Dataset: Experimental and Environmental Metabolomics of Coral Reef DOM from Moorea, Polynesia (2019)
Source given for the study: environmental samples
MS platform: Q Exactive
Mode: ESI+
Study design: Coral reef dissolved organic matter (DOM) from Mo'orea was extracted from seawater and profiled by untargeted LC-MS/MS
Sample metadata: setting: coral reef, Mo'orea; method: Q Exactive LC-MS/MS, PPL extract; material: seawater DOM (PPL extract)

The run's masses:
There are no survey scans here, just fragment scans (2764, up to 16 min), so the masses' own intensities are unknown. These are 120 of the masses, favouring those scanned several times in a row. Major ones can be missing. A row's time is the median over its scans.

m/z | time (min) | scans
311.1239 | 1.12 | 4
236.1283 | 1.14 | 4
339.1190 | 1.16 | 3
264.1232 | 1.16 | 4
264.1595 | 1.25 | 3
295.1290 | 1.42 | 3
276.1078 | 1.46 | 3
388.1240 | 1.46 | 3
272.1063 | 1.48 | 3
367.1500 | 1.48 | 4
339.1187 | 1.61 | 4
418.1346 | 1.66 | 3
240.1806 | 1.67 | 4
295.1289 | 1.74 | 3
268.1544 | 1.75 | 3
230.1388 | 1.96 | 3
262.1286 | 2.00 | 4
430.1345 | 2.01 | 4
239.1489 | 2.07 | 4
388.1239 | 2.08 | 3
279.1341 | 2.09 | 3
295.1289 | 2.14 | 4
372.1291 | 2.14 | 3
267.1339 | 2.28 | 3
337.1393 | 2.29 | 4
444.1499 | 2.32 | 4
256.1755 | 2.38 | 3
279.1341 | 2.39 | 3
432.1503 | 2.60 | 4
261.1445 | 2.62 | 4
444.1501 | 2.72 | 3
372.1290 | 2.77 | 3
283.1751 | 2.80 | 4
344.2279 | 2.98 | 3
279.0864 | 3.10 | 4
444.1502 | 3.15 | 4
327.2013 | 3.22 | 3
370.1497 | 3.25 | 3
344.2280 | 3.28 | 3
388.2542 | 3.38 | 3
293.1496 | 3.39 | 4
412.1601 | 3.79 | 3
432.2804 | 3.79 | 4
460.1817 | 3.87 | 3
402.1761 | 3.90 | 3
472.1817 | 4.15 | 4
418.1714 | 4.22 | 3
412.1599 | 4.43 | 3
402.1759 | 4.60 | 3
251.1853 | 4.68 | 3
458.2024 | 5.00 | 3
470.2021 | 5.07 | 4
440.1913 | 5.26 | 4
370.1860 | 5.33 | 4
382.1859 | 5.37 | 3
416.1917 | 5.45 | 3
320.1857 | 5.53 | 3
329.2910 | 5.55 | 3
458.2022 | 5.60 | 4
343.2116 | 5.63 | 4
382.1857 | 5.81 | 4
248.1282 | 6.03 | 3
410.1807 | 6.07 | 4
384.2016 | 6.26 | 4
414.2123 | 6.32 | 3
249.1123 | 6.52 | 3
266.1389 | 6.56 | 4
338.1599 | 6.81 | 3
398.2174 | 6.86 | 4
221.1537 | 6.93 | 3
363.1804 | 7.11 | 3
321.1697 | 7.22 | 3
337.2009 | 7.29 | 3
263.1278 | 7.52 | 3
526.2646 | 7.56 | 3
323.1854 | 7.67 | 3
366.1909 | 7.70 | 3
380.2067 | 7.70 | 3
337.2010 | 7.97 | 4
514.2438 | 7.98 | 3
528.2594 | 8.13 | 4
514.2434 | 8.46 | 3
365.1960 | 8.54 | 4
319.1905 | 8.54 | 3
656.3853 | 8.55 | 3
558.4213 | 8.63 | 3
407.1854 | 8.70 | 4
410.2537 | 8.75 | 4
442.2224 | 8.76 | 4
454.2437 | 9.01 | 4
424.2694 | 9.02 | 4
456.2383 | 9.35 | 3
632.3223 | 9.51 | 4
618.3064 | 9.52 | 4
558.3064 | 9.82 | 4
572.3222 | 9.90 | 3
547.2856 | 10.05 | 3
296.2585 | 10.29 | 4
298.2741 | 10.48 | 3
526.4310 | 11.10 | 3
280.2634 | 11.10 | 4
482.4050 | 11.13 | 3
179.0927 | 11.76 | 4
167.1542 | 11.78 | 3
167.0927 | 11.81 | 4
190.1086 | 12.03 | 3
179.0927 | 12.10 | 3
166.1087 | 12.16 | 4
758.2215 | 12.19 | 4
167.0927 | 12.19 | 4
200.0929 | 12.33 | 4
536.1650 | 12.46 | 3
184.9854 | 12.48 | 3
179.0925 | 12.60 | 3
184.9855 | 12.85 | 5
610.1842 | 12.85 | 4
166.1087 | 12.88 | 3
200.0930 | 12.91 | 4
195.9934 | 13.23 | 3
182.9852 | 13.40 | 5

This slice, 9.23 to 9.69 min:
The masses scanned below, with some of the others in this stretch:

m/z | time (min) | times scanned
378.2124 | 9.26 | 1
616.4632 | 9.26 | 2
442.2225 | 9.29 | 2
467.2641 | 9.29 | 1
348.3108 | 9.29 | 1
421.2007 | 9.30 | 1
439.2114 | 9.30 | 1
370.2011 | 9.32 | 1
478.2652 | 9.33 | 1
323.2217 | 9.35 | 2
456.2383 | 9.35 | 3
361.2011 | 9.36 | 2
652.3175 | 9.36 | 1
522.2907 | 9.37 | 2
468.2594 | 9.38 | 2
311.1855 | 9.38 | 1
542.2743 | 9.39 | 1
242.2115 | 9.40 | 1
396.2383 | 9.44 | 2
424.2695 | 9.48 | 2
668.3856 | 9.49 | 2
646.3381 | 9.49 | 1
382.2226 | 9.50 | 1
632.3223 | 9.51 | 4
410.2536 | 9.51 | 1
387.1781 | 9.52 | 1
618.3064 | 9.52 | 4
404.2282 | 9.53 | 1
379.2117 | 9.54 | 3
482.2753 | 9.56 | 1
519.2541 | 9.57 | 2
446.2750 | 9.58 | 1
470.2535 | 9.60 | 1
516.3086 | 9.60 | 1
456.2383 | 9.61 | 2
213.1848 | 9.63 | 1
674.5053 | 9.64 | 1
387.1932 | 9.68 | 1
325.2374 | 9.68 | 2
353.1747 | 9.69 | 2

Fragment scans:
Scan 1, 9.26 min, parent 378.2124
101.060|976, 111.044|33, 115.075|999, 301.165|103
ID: C17H32NO8+; most likely C17H28O8 as [M+NH4]+. No structure assigned. This scan alone may not settle the call.

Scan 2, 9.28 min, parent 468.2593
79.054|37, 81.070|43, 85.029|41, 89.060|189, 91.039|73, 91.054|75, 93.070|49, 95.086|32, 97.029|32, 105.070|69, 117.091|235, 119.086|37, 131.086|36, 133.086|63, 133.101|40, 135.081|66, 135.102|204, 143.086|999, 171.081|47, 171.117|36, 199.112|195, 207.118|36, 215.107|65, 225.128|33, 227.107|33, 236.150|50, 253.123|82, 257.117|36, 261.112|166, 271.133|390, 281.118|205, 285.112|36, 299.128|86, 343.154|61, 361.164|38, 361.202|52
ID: C24H38NO8+; most likely C24H34O8 as [M+NH4]+. No structure assigned.

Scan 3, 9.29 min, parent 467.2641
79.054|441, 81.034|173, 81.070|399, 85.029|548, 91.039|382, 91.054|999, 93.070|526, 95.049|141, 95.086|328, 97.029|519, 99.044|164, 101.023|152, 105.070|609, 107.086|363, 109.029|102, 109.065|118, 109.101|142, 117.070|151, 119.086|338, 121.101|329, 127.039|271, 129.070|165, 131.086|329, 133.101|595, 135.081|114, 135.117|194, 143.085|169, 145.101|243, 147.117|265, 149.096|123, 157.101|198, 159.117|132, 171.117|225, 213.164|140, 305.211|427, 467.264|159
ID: Assigned product ions: 133.101 C10H13+, 105.070 C8H9+, 91.054 C7H7+. Likely the lipid MGMG 16:4 (C25H40O9, [M+H-H2O]+).

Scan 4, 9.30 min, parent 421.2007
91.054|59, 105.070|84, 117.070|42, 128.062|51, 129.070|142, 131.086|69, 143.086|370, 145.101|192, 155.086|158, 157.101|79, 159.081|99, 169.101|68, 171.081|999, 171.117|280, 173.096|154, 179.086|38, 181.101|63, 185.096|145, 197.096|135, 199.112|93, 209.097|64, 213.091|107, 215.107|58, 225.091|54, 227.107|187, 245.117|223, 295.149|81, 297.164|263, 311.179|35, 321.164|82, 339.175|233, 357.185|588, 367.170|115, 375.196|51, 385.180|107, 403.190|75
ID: Ion formula C26H29O5+; adduct and structure open.

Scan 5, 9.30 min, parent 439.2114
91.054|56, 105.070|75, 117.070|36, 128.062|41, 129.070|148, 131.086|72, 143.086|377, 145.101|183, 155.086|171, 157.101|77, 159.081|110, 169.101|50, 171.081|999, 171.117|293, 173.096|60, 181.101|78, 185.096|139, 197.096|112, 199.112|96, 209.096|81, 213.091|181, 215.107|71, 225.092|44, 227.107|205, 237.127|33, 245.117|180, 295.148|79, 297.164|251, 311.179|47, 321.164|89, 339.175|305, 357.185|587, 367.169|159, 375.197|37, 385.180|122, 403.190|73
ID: Ion formula C26H31O6+; adduct and structure open.

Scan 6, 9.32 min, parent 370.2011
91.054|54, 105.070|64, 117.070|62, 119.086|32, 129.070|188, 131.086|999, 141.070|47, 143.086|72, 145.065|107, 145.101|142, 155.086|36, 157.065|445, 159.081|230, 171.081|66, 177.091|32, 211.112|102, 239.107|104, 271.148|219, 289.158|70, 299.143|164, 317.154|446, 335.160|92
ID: Ion formula C22H28NO4+; adduct and structure open.

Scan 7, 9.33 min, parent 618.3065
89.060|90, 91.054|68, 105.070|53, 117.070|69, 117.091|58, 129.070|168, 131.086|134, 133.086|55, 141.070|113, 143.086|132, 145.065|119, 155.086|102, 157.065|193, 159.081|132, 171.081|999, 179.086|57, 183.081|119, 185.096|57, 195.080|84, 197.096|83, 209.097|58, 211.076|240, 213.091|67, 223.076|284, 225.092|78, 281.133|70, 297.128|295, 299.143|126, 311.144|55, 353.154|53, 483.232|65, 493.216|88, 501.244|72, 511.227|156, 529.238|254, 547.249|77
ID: C36H44NO8+; most likely C36H40O8 as [M+NH4]+. No structure assigned.

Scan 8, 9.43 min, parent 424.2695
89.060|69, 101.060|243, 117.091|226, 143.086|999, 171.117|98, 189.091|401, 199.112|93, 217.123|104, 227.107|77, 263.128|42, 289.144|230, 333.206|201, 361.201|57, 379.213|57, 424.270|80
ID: C23H38NO6+; most likely C23H34O6 as [M+NH4]+. No structure assigned.

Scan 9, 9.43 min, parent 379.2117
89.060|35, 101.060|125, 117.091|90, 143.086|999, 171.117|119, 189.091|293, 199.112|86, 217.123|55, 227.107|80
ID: C21H31O6+; most likely C21H30O6 as [M+H]+. No structure assigned.

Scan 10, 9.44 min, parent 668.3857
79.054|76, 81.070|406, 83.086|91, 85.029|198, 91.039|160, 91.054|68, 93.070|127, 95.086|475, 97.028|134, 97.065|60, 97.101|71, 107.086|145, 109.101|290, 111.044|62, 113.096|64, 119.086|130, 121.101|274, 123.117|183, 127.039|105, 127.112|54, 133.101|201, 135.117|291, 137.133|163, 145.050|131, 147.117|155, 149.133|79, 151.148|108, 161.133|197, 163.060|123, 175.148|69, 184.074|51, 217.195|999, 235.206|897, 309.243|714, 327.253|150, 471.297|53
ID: Assigned ions: 309.243 C19H33O3+, 235.206 C16H27O+, 217.195 C16H25+, 95.086 C7H11+. Ion formula probably C31H58NO14+.

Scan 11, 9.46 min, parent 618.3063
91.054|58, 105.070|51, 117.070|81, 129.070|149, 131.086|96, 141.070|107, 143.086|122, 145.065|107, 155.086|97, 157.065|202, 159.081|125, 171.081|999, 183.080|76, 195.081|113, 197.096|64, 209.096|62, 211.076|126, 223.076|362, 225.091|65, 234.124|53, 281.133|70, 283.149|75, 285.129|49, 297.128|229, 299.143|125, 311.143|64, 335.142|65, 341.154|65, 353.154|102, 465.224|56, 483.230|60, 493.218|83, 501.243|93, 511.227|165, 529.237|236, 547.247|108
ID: Fragments: 529.237 C36H33O4+, 223.076 C15H11O2+, 171.081 C12H11O+. C36H44NO8+; most likely C36H40O8 as [M+NH4]+. No structure assigned.

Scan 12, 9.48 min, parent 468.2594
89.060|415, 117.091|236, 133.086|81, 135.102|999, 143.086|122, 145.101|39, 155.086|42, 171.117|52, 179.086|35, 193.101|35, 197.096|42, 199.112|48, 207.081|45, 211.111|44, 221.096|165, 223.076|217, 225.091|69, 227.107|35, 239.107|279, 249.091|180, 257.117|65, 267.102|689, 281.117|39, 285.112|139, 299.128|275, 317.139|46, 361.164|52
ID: C24H38NO8+; most likely C24H34O8 as [M+NH4]+. No structure assigned. This scan alone may not settle the call.

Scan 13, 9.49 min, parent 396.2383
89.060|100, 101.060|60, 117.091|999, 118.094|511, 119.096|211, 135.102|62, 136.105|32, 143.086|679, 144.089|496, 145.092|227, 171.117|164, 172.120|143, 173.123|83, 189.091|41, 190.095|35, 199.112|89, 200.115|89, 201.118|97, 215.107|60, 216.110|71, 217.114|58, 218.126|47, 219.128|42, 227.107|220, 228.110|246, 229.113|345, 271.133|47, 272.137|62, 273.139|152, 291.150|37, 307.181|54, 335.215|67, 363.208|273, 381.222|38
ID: Peaks explained: 199.112 C14H15O+, 171.117 C13H15+, 143.086 C11H11+, 117.091 C6H13O2+. Ion formula probably C21H34NO6+. Some main peaks are unassigned, so the spectrum may be mixed.

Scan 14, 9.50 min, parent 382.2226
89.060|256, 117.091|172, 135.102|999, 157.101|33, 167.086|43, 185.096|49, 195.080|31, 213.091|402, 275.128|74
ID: C20H32NO6+; most likely C20H28O6 as [M+NH4]+. No structure assigned.

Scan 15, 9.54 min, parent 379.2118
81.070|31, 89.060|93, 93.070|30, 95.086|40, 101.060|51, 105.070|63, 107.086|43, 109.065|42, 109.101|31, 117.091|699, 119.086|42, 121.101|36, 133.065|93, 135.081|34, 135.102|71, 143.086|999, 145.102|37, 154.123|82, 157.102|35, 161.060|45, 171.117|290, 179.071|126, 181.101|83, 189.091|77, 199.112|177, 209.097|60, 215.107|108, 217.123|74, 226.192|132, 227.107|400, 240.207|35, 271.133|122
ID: Fragment formulas: 143.086 C11H11+, 117.091 C6H13O2+. C21H31O6+; most likely C21H30O6 as [M+H]+. No structure assigned.

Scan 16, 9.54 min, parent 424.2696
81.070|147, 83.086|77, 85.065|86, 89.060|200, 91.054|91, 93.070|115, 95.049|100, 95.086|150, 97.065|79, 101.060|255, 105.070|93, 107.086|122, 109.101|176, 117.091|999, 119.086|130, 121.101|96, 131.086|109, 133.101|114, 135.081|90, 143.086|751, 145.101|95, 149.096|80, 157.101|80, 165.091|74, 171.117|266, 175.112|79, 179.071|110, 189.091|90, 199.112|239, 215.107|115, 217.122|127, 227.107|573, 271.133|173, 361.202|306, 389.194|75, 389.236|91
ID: Fragment formulas: 361.202 C21H29O5+, 227.107 C15H15O2+, 143.086 C11H11+, 117.091 C6H13O2+. C23H38NO6+; most likely C23H34O6 as [M+NH4]+. No structure assigned.

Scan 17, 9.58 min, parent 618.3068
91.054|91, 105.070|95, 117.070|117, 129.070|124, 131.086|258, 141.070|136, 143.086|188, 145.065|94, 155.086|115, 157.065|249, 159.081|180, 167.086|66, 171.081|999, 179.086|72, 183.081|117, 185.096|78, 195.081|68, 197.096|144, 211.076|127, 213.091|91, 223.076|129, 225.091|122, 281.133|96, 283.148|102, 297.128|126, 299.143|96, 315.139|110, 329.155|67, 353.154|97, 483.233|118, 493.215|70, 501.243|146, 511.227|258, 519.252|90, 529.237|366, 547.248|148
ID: C36H44NO8+; most likely C36H40O8 as [M+NH4]+. No structure assigned.

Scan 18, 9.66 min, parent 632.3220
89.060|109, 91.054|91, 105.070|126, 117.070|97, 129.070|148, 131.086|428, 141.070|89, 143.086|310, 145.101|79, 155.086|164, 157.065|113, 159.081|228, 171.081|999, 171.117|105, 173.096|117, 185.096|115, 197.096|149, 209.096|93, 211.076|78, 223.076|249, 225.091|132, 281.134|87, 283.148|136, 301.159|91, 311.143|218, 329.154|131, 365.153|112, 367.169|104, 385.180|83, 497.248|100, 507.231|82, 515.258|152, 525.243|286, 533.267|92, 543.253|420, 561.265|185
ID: Assigned ions: 543.253 C37H35O4+, 171.081 C12H11O+, 131.086 C10H11+. C37H46NO8+; most likely C37H42O8 as [M+NH4]+. No structure assigned.

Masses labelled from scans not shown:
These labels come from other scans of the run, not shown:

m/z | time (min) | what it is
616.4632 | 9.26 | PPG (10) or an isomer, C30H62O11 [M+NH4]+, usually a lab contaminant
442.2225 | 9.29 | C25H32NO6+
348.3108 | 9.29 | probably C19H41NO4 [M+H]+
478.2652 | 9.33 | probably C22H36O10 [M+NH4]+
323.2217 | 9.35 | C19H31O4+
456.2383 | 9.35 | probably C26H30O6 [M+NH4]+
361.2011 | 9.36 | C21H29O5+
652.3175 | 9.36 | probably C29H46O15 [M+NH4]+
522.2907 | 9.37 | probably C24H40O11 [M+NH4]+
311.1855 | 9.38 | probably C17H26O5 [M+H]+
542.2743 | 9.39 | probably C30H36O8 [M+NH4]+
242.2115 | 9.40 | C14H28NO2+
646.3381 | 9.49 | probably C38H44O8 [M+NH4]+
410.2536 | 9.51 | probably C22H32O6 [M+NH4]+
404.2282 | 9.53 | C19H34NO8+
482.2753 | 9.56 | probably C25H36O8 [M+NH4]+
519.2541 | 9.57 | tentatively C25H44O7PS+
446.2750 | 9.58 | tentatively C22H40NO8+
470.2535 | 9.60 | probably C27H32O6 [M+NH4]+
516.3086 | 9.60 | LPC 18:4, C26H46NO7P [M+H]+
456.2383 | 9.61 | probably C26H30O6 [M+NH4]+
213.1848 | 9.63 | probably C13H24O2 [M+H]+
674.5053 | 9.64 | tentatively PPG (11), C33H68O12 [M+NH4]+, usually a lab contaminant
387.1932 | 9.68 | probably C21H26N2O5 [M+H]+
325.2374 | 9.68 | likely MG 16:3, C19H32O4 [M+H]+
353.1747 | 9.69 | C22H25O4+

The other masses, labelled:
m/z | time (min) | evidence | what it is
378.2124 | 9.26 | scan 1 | probably C17H28O8 [M+NH4]+
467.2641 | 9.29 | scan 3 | likely MGMG 16:4, C25H40O9 [M+H-H2O]+
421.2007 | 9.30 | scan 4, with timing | probably [M+H-H2O]+ of the molecule that gives 456.2383 (C26H30O6)
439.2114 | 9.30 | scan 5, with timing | probably [M+H]+ of the molecule that gives 456.2383 (C26H30O6)
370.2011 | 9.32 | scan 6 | C22H28NO4+
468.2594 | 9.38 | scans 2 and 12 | probably C24H34O8 [M+NH4]+
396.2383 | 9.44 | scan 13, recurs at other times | tentatively C21H34NO6+ (the spectrum may be mixed) (perhaps background, or a peak's tail)
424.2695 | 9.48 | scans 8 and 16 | probably C23H34O6 [M+NH4]+
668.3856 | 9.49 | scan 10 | tentatively C31H58NO14+
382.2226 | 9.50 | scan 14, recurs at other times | probably C20H28O6 [M+NH4]+ (perhaps background, or a peak's tail)
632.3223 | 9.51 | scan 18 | probably C37H42O8 [M+NH4]+
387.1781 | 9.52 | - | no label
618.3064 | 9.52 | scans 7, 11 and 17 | probably C36H40O8 [M+NH4]+
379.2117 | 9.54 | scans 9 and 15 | probably C21H30O6 [M+H]+

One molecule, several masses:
- At 9.35 min, 3 masses probably come from one molecule, C26H30O6: 456.2383 [M+NH4]+, 439.2114 [M+H]+ and 421.2007 [M+H-H2O]+.